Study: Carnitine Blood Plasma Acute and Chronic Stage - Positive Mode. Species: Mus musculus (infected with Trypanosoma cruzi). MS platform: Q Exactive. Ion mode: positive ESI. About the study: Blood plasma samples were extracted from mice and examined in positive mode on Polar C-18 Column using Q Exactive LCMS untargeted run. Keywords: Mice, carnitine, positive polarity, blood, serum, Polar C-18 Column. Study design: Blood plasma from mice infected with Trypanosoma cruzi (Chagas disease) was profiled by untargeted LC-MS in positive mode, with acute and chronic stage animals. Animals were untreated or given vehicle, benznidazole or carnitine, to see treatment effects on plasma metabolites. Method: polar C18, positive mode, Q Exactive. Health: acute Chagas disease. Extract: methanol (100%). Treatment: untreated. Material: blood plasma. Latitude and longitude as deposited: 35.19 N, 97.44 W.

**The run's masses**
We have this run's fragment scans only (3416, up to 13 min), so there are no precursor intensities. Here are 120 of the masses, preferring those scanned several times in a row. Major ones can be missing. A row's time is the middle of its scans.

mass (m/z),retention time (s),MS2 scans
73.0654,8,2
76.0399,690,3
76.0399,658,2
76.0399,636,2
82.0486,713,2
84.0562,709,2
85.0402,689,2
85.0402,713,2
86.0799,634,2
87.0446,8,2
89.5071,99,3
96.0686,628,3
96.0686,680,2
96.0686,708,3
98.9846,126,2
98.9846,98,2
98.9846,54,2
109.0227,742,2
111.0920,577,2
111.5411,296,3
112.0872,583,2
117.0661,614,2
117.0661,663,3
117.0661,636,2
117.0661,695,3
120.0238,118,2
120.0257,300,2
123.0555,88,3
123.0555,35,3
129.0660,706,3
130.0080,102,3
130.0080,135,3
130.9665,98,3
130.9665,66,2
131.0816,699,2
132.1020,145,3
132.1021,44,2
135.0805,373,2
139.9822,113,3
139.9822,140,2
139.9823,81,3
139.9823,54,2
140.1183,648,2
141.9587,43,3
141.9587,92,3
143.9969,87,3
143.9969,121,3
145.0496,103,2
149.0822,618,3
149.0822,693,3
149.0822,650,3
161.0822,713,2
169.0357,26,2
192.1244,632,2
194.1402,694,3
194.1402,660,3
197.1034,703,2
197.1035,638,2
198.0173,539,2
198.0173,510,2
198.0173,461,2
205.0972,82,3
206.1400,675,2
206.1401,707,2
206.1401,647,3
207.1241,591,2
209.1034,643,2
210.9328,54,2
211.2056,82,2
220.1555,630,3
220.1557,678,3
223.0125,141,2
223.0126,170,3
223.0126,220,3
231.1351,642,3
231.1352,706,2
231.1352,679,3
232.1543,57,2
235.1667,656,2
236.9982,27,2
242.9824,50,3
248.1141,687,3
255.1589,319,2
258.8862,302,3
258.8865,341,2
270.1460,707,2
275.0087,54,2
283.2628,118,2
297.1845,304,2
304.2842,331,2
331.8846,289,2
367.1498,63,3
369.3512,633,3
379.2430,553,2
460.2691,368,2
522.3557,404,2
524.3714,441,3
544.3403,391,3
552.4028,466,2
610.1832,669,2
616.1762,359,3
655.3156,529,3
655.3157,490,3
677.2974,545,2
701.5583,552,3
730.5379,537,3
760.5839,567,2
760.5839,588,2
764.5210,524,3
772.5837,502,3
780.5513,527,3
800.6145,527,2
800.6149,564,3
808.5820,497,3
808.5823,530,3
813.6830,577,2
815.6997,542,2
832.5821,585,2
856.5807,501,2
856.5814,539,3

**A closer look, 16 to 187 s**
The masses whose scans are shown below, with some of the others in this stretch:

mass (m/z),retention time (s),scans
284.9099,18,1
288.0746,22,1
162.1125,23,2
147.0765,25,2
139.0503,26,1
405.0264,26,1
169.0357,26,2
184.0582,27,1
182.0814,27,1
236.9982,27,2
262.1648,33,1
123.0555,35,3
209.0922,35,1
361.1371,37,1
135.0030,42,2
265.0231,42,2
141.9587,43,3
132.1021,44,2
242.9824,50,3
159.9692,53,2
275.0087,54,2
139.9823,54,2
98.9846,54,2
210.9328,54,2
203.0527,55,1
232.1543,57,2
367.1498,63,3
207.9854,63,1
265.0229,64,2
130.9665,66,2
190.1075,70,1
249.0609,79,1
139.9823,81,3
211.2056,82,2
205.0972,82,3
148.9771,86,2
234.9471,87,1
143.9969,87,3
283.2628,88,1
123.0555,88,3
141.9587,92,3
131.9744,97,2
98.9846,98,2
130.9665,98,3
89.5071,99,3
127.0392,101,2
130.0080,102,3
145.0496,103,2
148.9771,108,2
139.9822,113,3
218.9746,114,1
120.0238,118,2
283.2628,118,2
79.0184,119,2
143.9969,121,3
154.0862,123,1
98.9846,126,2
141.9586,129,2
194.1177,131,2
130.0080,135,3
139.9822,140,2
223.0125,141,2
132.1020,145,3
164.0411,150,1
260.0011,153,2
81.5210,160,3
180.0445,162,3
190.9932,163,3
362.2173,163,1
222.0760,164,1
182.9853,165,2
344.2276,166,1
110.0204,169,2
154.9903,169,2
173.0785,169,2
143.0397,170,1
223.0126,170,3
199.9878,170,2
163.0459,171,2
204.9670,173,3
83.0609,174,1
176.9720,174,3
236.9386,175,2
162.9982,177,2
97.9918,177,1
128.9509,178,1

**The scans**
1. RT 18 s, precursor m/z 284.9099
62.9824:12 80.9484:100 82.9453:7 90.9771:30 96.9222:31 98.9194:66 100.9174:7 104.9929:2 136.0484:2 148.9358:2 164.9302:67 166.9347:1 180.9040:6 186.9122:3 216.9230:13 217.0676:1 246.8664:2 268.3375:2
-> Reads as inorganic or metal-containing ion. Estimated probability 0.80.

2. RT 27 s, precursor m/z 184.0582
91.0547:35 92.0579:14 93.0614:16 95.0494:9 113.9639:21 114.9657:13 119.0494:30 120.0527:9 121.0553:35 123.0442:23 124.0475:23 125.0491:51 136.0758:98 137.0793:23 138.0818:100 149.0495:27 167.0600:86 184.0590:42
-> Ion formula probably C6H11NNaO4+. This spectrum alone may not be enough to confirm it. Some main peaks are unassigned, so the spectrum may be mixed.

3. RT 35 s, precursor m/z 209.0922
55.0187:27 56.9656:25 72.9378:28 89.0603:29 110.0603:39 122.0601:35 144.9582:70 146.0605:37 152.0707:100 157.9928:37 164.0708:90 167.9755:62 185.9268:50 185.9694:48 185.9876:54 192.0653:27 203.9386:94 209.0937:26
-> Composition C10H13N2O3+; not identified further.

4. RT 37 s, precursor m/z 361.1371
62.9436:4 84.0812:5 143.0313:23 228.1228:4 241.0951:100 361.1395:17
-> Ion formula probably C16H22N2NaO6+. Estimated probability 0.84.
Peak assignments:
  361.1395 precursor
  241.0951 C12H14N2NaO2+
  228.1228 C11H18NO4+
  143.0313 C4H8NaO4+
  84.0812 C5H10N+

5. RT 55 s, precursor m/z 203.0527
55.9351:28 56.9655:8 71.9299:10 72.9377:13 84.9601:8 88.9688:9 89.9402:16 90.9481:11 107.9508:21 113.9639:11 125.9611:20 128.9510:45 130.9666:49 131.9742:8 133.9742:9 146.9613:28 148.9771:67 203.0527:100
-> Reads as inorganic or metal-containing ion. Estimated probability 0.80.

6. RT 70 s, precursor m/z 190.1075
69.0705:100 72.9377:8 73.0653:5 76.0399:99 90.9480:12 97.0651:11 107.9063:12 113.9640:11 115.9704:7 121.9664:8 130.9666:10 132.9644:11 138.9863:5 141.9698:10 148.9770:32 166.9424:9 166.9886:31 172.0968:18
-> Ion formula probably C8H16NO4+. This spectrum alone may not be enough to confirm it. Estimated probability 0.79.
Peak assignments:
  172.0968 C8H14NO3+
  97.0651 C6H9O+
  76.0399 C2H6NO2+
  73.0653 C4H9O+
  69.0705 C5H9+

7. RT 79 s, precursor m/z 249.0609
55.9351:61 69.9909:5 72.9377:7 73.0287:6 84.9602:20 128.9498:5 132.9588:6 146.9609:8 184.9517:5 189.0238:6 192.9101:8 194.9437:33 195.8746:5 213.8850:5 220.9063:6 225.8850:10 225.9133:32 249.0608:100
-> Fragments with one fitting formula: 73.0287 C3H5O2+. No formula scored well. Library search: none.

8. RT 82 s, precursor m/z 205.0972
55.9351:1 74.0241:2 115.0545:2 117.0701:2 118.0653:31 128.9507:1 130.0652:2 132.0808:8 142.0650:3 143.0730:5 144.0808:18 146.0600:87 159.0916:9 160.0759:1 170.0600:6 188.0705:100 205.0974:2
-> Neutral formula C11H12N2O2 ([M+H]+); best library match Tryptophan, SMILES c1[nH]c2ccccc2c1CC(N)C(=O)O. Alternative with the same formula: O=C(O)CNCc1c[nH]c2ccccc12.
Peak assignments:
  205.0974 precursor
  188.0705 C11H10NO2+
  170.0600 C11H8NO+
  160.0759 C10H10NO+
  159.0916 C10H11N2+
  146.0600 C9H8NO+
  144.0808 C10H10N+
  142.0650 C10H8N+
  132.0808 C9H10N+
  130.0652 C9H8N+
  118.0653 C8H8N+
  117.0701 C9H9+
  115.0545 C9H7+
  74.0241 C2H4NO2+

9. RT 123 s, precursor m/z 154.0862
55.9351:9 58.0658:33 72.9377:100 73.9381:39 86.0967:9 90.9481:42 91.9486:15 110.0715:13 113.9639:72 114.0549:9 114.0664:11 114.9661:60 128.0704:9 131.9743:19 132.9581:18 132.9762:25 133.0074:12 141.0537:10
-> Ion formula probably C8H12NO2+. Some main peaks are unassigned, so the spectrum may be mixed.

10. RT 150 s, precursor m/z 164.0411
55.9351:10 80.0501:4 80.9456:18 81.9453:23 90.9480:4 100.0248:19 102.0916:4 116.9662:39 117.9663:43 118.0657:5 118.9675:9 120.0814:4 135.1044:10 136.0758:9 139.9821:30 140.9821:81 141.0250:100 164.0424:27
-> Precursor loses CH2O2 + H2O to 100.0248. Fragments with one fitting formula: 118.0657 C8H8N+. No formula scored well. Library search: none.

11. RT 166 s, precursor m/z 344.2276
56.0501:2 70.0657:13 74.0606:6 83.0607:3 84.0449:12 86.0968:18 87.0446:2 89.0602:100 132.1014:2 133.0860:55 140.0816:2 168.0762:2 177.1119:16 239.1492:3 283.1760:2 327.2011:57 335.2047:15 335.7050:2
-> Likely heptaethylene glycol, OCCOCCOCCOCCOCCOCCOCCO (C14H30O8, [M+NH4]+). Estimated probability 0.85.
Possible structures for C14H30O8 [M+NH4]+ (probability):
  85% heptaethylene glycol, OCCOCCOCCOCCOCCOCCOCCO
  15% not listed
Peak assignments:
  327.2011 C14H31O8+
  177.1119 C8H17O4+ (piece *CCOCCOCCOCCO)
  133.0860 C6H13O3+ (piece *CCOCCOCCO)
  89.0602 C4H9O2+ (piece *CCOCCO)

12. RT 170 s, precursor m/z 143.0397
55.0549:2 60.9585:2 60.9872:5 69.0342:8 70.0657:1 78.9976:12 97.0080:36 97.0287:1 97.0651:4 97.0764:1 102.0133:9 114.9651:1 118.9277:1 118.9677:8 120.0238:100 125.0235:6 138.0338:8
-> Fragments with one fitting formula: 69.0342 C4H5O+. No formula scored well. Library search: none.

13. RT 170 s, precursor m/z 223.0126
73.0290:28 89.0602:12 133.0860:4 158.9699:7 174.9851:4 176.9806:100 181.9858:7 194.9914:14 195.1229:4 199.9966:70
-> Fragments with one fitting formula: 73.0290 C3H5O2+. No formula scored well. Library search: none.

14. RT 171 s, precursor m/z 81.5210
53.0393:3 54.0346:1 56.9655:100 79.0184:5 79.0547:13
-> No formula scored well. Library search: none.

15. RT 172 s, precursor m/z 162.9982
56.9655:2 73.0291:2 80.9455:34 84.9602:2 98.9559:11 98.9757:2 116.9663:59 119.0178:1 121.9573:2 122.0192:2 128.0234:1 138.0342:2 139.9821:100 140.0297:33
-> Reads as inorganic or metal-containing ion. Estimated probability 0.80.

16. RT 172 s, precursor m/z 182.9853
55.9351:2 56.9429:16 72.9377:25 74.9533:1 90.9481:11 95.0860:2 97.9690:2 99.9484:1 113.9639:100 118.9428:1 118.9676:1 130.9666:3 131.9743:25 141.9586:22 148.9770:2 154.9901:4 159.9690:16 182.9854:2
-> Reads as inorganic or metal-containing ion. Estimated probability 0.80.

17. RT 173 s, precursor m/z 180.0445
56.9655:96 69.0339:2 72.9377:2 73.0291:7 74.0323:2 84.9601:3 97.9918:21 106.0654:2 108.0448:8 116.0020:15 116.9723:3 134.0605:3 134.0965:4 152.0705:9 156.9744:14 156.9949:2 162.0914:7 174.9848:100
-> Probably not a sample metabolite as such: calcium adduct ion, CaC6H10N3O+. Estimated probability 0.59.

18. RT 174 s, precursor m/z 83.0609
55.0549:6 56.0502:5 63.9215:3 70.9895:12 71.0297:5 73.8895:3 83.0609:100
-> Precursor loses HCN to 56.0502. Fragments with one fitting formula: 56.0502 C3H6N+, 55.0549 C4H7+. No formula scored well. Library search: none.

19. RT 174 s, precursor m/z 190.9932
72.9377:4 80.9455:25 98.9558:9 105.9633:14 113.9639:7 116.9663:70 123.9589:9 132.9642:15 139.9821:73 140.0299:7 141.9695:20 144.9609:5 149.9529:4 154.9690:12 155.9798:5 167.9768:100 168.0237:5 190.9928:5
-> Reads as inorganic or metal-containing ion. Estimated probability 0.80.

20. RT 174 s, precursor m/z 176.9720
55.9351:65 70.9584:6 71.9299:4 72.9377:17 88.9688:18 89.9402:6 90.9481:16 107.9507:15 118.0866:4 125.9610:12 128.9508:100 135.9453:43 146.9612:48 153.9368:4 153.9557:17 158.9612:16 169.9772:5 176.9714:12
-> Reads as inorganic or metal-containing ion. Estimated probability 0.80.

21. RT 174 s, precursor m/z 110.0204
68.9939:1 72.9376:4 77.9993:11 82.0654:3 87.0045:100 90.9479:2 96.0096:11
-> Reads as inorganic or metal-containing ion. A better scan would help confirm this. Estimated probability 0.90.

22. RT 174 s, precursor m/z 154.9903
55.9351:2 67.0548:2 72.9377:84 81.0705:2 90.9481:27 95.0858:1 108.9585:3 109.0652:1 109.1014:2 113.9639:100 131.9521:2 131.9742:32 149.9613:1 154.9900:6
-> Reads as inorganic or metal-containing ion. Estimated probability 0.80.

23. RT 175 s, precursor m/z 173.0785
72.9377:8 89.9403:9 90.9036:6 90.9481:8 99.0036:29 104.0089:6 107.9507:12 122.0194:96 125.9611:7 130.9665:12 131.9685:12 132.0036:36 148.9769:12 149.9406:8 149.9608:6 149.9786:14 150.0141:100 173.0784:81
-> Composition C6H14NaO4+; not identified further. Another ion of the same compound would help confirm this. Some main peaks are unassigned, so the spectrum may be mixed.

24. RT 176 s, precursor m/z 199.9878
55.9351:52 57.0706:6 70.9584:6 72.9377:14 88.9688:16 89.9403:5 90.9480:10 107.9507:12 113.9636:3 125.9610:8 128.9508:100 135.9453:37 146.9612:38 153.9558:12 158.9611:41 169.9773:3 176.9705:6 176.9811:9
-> Reads as inorganic or metal-containing ion. Estimated probability 0.80.

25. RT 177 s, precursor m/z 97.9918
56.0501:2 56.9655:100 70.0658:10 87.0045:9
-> Reads as inorganic or metal-containing ion. A better scan would help confirm this. Estimated probability 0.78.

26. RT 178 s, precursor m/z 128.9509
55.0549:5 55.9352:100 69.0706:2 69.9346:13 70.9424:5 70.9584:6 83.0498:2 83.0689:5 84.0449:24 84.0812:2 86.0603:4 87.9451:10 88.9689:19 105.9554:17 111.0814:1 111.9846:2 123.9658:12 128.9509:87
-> Reads as inorganic or metal-containing ion. Estimated probability 0.80.

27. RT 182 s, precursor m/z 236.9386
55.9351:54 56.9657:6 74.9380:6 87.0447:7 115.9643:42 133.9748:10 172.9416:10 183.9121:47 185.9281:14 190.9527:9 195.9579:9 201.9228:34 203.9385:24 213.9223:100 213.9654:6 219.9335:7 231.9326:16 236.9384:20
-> Reads as inorganic or metal-containing ion. Estimated probability 0.80.

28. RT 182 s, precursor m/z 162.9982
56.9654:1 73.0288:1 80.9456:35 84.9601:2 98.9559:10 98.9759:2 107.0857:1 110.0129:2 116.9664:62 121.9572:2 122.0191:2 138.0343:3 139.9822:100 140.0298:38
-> Reads as inorganic or metal-containing ion. Estimated probability 0.80.

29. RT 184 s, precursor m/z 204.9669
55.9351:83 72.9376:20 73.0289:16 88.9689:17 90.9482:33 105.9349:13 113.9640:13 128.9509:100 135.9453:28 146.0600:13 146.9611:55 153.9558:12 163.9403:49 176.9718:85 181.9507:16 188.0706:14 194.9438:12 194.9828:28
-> Reads as inorganic or metal-containing ion. Estimated probability 0.80.

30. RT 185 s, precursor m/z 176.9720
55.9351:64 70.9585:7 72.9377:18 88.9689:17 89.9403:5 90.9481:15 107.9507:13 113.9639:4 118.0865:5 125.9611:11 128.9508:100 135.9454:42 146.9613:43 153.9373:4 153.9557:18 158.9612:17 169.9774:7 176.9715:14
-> Reads as inorganic or metal-containing ion. Estimated probability 0.80.

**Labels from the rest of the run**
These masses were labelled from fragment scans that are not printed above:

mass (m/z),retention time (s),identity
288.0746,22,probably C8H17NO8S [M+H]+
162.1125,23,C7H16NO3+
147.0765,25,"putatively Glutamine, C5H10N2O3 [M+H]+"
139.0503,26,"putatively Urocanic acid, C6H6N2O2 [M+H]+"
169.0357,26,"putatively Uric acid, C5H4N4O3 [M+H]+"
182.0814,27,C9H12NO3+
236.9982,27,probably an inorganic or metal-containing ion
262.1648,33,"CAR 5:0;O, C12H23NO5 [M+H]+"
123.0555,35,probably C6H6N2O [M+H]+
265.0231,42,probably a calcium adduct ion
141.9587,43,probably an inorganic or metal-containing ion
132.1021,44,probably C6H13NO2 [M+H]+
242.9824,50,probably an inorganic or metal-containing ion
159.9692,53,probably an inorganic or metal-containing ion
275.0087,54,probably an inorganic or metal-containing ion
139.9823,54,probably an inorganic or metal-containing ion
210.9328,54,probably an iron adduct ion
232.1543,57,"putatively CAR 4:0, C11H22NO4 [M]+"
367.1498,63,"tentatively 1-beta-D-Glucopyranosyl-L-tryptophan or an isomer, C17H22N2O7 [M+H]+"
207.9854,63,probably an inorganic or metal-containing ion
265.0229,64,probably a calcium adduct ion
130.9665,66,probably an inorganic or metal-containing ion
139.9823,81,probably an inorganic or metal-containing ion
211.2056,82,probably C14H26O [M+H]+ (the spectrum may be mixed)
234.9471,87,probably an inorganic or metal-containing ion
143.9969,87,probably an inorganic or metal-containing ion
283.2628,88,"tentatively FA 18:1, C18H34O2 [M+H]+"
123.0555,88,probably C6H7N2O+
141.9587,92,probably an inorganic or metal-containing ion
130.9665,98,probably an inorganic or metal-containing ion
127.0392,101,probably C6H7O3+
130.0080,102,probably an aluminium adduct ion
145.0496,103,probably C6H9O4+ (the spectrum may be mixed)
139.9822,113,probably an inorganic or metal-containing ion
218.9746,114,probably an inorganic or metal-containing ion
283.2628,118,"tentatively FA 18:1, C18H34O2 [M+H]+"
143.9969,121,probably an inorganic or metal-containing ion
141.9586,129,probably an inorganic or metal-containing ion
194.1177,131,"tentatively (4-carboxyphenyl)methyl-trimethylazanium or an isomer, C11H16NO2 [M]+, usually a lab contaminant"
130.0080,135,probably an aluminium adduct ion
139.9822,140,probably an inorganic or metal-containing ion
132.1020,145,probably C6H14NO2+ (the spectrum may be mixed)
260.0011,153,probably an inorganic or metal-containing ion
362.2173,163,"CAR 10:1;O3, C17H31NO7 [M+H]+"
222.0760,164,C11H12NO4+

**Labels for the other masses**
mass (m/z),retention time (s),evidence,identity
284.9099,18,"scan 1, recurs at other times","probably an inorganic or metal-containing ion (perhaps background, or a peak's tail)"
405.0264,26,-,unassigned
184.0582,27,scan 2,tentatively C6H11NNaO4+ (the spectrum may be mixed)
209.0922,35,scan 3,probably C10H13N2O3+
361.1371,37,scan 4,tentatively C16H22N2NaO6+
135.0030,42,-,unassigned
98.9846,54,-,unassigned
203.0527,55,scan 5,probably an inorganic or metal-containing ion
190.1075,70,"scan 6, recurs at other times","tentatively C8H16NO4+ (perhaps background, or a peak's tail)"
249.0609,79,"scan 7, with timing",probably [M+2Na-H]+ of the molecule that gives 205.0972 (putatively Tryptophan or an isomer)
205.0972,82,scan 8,"putatively Tryptophan or an isomer, C11H12N2O2 [M+H]+"
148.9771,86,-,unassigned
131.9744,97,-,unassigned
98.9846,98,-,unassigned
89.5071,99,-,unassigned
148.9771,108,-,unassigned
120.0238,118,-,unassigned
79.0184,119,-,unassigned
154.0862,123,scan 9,tentatively C8H12NO2+ (the spectrum may be mixed)
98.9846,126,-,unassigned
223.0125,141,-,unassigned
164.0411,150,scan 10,unassigned
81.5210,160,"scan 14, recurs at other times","unassigned (perhaps background, or a peak's tail)"
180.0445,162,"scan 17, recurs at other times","probably a calcium adduct ion (perhaps background, or a peak's tail)"
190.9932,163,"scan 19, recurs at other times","probably an inorganic or metal-containing ion (perhaps background, or a peak's tail)"
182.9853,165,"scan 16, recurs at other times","probably an inorganic or metal-containing ion (perhaps background, or a peak's tail)"
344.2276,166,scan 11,"likely heptaethylene glycol, C14H30O8 [M+NH4]+, usually a lab contaminant"
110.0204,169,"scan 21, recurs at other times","probably an inorganic or metal-containing ion (perhaps background, or a peak's tail)"
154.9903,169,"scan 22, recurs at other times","probably an inorganic or metal-containing ion (perhaps background, or a peak's tail)"
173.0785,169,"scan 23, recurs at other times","probably C6H14NaO4+ (the spectrum may be mixed) (perhaps background, or a peak's tail)"
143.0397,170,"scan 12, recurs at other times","unassigned (perhaps background, or a peak's tail)"
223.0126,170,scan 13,unassigned
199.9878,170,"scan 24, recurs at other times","probably an inorganic or metal-containing ion (perhaps background, or a peak's tail)"
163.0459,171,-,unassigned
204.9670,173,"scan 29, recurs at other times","probably an inorganic or metal-containing ion (perhaps background, or a peak's tail)"
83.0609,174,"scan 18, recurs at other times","unassigned (perhaps background, or a peak's tail)"
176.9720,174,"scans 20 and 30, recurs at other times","probably an inorganic or metal-containing ion (perhaps background, or a peak's tail)"
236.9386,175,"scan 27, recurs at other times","probably an inorganic or metal-containing ion (perhaps background, or a peak's tail)"
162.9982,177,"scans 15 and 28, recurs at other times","probably an inorganic or metal-containing ion (perhaps background, or a peak's tail)"
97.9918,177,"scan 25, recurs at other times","probably an inorganic or metal-containing ion (perhaps background, or a peak's tail)"
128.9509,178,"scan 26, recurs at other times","probably an inorganic or metal-containing ion (perhaps background, or a peak's tail)"

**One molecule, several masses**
- At 82 s, 2 masses probably come from one molecule, putatively Tryptophan or an isomer (C11H12N2O2): 205.0972 [M+H]+ and 249.0609 [M+2Na-H]+.